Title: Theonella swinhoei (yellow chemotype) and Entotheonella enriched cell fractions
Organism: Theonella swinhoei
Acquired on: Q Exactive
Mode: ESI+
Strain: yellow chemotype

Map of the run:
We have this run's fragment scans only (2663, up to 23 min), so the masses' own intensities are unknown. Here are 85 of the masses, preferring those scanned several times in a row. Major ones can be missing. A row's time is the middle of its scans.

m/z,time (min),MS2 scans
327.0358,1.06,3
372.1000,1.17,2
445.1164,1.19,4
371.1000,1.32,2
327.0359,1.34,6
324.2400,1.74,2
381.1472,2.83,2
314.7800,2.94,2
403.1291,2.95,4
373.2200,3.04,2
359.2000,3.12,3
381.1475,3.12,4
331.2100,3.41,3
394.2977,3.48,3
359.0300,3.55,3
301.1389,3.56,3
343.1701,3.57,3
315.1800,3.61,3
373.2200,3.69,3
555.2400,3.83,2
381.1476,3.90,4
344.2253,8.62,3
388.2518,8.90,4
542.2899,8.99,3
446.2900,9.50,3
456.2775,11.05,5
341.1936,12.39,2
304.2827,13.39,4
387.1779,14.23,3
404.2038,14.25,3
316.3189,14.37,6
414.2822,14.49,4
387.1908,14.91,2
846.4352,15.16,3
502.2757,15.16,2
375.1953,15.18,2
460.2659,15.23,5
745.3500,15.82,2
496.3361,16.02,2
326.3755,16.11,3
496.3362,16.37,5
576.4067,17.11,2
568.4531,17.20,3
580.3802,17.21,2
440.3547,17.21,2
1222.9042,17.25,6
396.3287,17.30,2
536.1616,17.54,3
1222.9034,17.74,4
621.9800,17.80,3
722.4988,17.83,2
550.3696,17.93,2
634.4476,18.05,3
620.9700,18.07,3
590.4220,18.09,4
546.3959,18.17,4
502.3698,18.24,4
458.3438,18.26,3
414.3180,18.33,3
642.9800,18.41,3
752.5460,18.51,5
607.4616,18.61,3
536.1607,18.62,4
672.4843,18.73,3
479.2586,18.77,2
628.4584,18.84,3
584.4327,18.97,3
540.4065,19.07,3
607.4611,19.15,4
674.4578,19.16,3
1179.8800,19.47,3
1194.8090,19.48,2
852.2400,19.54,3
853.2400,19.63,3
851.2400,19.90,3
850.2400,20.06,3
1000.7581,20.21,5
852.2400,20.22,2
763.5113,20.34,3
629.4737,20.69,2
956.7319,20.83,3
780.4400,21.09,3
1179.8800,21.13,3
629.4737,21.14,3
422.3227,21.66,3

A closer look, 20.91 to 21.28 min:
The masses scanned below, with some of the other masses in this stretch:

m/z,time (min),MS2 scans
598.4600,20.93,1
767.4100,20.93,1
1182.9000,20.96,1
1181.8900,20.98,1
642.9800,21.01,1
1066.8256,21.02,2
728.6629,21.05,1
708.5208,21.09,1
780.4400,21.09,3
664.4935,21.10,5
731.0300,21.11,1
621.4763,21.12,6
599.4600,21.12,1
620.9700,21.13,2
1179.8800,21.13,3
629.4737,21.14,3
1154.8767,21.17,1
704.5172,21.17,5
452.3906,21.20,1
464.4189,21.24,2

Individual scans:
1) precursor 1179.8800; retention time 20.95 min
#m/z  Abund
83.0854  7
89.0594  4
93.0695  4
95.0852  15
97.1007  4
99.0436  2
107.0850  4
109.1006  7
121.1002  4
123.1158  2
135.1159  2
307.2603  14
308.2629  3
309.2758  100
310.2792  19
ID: Fragments with one fitting formula: 109.1006 C8H13+, 95.0852 C7H11+, 83.0854 C6H11+.

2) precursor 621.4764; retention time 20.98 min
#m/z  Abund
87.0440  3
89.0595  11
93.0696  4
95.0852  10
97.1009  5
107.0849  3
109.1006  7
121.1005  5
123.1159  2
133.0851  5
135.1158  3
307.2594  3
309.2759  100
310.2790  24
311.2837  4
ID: Fragments with one fitting formula: 109.1006 C8H13+, 95.0852 C7H11+, 89.0595 C4H9O2+.

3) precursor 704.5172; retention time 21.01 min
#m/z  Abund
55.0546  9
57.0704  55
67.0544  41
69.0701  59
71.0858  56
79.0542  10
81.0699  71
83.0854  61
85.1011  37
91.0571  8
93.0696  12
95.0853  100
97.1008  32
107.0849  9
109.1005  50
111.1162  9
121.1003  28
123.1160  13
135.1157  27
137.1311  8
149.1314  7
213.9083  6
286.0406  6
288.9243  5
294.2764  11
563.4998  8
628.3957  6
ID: Ion C38H75NO8P+, likely [M+H]+ of C38H74NO8P; structure open. Class: Glycerophospholipids.
Assigned peaks: 55.0546: C4H7+; 57.0704: C4H9+; 67.0544: C5H7+; 69.0701: C5H9+; 71.0858: C5H11+; 79.0542: C6H7+; 81.0699: C6H9+; 83.0854: C6H11+; 85.1011: C6H13+; 93.0696: C7H9+; 95.0853: C7H11+; 97.1008: C7H13+; 107.0849: C8H11+; 109.1005: C8H13+; 111.1162: C8H15+; 121.1003: C9H13+; 123.1160: C9H15+; 135.1157: C10H15+; 137.1311: C10H17+; 149.1314: C11H17+; 294.2764: C19H36NO+; 563.4998: C36H67O4+

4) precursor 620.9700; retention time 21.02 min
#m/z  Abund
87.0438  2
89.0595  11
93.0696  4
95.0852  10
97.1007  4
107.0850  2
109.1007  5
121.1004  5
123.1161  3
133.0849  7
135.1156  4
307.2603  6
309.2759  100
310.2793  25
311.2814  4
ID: Fragments with one fitting formula: 133.0849 C6H13O3+, 95.0852 C7H11+, 89.0595 C4H9O2+.

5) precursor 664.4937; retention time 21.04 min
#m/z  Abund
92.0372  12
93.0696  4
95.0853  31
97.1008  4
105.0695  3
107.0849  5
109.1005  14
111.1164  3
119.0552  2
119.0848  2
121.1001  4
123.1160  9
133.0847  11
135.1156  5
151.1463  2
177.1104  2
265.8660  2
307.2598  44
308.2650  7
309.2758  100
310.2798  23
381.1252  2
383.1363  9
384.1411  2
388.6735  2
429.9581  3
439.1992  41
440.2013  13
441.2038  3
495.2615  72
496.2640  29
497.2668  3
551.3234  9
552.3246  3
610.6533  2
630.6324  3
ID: Ion formula C35H70NO10+; adduct and structure open. This scan alone may not settle the call. Much of the strong signal is not assigned to this ion.

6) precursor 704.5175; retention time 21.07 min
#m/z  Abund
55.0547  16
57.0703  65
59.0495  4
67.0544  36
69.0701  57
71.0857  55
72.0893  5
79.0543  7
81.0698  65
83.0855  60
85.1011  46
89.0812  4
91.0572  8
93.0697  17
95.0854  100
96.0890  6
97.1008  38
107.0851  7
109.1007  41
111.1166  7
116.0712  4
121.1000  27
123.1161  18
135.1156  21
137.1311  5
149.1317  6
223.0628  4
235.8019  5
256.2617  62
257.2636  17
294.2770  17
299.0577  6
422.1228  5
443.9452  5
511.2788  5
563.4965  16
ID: Ion C38H75NO8P+, likely [M+H]+ of C38H74NO8P; structure open. Class: Glycerophospholipids.
Assigned peaks: 55.0547: C4H7+; 57.0703: C4H9+; 67.0544: C5H7+; 69.0701: C5H9+; 71.0857: C5H11+; 79.0543: C6H7+; 81.0698: C6H9+; 83.0855: C6H11+; 85.1011: C6H13+; 93.0697: C7H9+; 95.0854: C7H11+; 97.1008: C7H13+; 107.0851: C8H11+; 109.1007: C8H13+; 111.1166: C8H15+; 121.1000: C9H13+; 123.1161: C9H15+; 135.1156: C10H15+; 137.1311: C10H17+; 149.1317: C11H17+; 256.2617: C16H34NO+; 294.2770: C19H36NO+

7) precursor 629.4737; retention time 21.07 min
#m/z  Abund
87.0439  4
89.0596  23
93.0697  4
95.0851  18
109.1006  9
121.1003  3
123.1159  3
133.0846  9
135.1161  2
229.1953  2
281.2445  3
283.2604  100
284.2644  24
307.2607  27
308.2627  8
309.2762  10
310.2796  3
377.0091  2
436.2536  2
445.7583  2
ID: Tentative formulas, best first: C39H65O6+ 0.68. The first would be C39H64O6 as [M+H]+. Assuming C39H65O6+: peaks explained: 309.2762 C20H37O2+, 307.2607 C20H35O2+, 283.2604 C18H35O2+, 109.1006 C8H13+, 95.0851 C7H11+.

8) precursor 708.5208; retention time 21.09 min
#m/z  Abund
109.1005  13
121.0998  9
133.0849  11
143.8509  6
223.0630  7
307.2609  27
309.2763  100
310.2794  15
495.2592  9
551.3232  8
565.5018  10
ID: Tentative composition C37H74NO11+.
Structure candidates for C37H70O11 [M+NH4]+, most likely first: 0.14 CCCCCCCCC=CCCCCCCCC(=O)OCCOCCOCCOCCOCCOCCOCCOCCC(=O)OCC (in silico); 0.86 something else
Assigned peaks: 109.1005: C8H13+; 121.0998: C9H13+; 307.2609: C20H35O2+; 309.2763: C20H37O2+

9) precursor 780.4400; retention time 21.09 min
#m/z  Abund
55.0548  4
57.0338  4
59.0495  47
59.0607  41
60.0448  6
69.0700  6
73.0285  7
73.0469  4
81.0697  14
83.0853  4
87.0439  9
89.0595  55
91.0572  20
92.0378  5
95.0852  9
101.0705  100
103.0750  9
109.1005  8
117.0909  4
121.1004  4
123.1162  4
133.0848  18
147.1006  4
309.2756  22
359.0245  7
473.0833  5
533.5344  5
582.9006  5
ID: Fragments with one fitting formula: 109.1005 C8H13+, 103.0750 C5H11O2+, 101.0705 C4H9N2O+, 95.0852 C7H11+, 89.0595 C4H9O2+, 87.0439 C4H7O2+, 81.0697 C6H9+, 73.0285 C3H5O2+, 69.0700 C5H9+, 59.0607 C2H7N2+. Commonly read as 89.0595 (polyethylene glycol unit), though other structures fit.

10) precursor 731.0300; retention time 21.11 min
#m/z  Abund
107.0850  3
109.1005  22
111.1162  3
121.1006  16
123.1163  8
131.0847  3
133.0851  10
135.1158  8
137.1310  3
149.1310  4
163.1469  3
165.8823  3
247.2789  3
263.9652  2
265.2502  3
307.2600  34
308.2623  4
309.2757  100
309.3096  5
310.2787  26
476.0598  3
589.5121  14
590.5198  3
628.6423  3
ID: Fragments with one fitting formula: 135.1158 C10H15+, 133.0851 C6H13O3+, 123.1163 C9H15+, 121.1006 C9H13+, 109.1005 C8H13+.

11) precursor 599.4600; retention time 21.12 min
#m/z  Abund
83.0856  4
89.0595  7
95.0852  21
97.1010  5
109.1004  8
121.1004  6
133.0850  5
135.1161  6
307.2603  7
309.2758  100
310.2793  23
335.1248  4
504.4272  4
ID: Fragments with one fitting formula: 135.1161 C10H15+, 121.1004 C9H13+, 109.1004 C8H13+, 97.1010 C7H13+, 95.0852 C7H11+, 89.0595 C4H9O2+. Tentative formulas, best first: C38H63O5+ 0.15; C36H64NaO5+ 0.09.

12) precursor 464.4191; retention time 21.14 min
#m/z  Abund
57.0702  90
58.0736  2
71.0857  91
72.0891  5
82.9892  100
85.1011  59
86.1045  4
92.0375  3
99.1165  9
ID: Tentative composition C26H59NO3P+. Another ion of the same compound would help confirm this.
Assigned peaks: 57.0702: C4H9+; 71.0857: C5H11+; 82.9892: H4O3P+; 85.1011: C6H13+; 99.1165: C7H15+

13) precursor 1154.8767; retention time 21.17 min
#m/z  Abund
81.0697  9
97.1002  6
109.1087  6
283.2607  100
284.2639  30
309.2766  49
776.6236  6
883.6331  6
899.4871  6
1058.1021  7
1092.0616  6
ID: Fragments with one fitting formula: 97.1002 C7H13+, 81.0697 C6H9+.

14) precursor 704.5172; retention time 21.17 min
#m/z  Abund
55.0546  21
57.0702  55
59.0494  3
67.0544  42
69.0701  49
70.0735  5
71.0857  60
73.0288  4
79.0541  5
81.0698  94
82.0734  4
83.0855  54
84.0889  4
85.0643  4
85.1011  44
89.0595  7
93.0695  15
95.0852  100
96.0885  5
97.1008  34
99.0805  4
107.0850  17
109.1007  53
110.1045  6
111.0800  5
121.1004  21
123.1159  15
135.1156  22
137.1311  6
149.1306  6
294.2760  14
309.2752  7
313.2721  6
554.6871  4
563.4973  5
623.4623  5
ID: Ion formula C38H75NO8P+; adduct and structure open. Class: Glycerophospholipids.
Assigned peaks: 55.0546: C4H7+; 57.0702: C4H9+; 67.0544: C5H7+; 69.0701: C5H9+; 71.0857: C5H11+; 73.0288: C3H5O2+; 79.0541: C6H7+; 81.0698: C6H9+; 83.0855: C6H11+; 85.0643: C5H9O+; 85.1011: C6H13+; 93.0695: C7H9+; 95.0852: C7H11+; 97.1008: C7H13+; 107.0850: C8H11+; 109.1007: C8H13+; 111.0800: C7H11O+; 121.1004: C9H13+; 123.1159: C9H15+; 135.1156: C10H15+; 137.1311: C10H17+; 149.1306: C11H17+; 313.2721: C19H37O3+; 623.4623: C33H68O8P+

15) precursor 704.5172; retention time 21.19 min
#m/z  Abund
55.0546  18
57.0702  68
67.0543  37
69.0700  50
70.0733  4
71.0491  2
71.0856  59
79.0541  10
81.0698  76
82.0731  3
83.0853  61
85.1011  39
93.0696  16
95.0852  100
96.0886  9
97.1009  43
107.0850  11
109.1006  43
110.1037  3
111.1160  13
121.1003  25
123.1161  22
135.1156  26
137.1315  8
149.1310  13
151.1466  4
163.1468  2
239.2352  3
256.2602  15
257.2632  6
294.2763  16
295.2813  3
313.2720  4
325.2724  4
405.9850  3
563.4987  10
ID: Ion C38H75NO8P+, likely [M+H]+ of C38H74NO8P; structure open. Class: Glycerophospholipids.
Assigned peaks: 55.0546: C4H7+; 57.0702: C4H9+; 67.0543: C5H7+; 69.0700: C5H9+; 71.0856: C5H11+; 79.0541: C6H7+; 81.0698: C6H9+; 83.0853: C6H11+; 85.1011: C6H13+; 93.0696: C7H9+; 95.0852: C7H11+; 97.1009: C7H13+; 107.0850: C8H11+; 109.1006: C8H13+; 111.1160: C8H15+; 121.1003: C9H13+; 123.1161: C9H15+; 135.1156: C10H15+; 137.1315: C10H17+; 149.1310: C11H17+; 294.2763: C19H36NO+; 313.2720: C19H37O3+; 325.2724: C20H37O3+; 563.4987: C36H67O4+

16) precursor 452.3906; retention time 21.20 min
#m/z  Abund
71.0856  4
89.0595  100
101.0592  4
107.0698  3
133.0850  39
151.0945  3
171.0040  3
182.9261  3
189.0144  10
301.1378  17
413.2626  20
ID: Tentative composition C24H54NO6+.
Structure candidates for C24H50O6 [M+NH4]+, most likely first: 0.20 CCCCCCCCCCCCCCOCCOCCOCCOCCOCCO; 0.80 something else

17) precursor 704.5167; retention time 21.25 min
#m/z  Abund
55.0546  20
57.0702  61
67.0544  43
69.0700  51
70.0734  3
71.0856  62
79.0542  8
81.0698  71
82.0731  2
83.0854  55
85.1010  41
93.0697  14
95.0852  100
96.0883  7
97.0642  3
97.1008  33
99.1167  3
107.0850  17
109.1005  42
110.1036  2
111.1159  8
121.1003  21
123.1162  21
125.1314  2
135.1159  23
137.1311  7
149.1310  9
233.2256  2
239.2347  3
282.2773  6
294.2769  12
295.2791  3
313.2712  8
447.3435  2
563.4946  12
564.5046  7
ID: Ion C38H75NO8P+, likely [M+H]+ of C38H74NO8P; structure open. Class: Glycerophospholipids.
Assigned peaks: 55.0546: C4H7+; 57.0702: C4H9+; 67.0544: C5H7+; 69.0700: C5H9+; 71.0856: C5H11+; 79.0542: C6H7+; 81.0698: C6H9+; 83.0854: C6H11+; 85.1010: C6H13+; 93.0697: C7H9+; 95.0852: C7H11+; 97.1008: C7H13+; 107.0850: C8H11+; 109.1005: C8H13+; 111.1159: C8H15+; 121.1003: C9H13+; 123.1162: C9H15+; 135.1159: C10H15+; 137.1311: C10H17+; 149.1310: C11H17+; 282.2773: C18H36NO+; 294.2769: C19H36NO+; 313.2712: C19H37O3+

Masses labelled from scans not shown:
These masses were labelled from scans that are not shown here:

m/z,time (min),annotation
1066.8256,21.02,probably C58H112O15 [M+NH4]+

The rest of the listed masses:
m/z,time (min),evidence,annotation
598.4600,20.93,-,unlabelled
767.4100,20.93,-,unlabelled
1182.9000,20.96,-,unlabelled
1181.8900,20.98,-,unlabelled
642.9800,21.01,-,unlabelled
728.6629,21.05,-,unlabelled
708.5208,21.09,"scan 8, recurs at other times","tentatively C37H74NO11+ (perhaps background, or a peak's tail)"
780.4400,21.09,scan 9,unlabelled
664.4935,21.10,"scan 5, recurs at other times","probably C35H70NO10+ (the spectrum may be mixed) (perhaps background, or a peak's tail)"
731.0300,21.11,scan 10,unlabelled
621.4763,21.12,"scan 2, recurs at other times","unlabelled (perhaps background, or a peak's tail)"
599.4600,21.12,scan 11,unlabelled
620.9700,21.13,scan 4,unlabelled
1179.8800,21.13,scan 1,unlabelled
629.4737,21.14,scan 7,unlabelled
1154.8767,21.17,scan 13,unlabelled
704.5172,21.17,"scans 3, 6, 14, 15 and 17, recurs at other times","probably C38H74NO8P [M+H]+ (perhaps background, or a peak's tail)"
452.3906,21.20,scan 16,tentatively C24H54NO6+
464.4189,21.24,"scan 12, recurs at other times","tentatively C26H59NO3P+ (perhaps background, or a peak's tail)"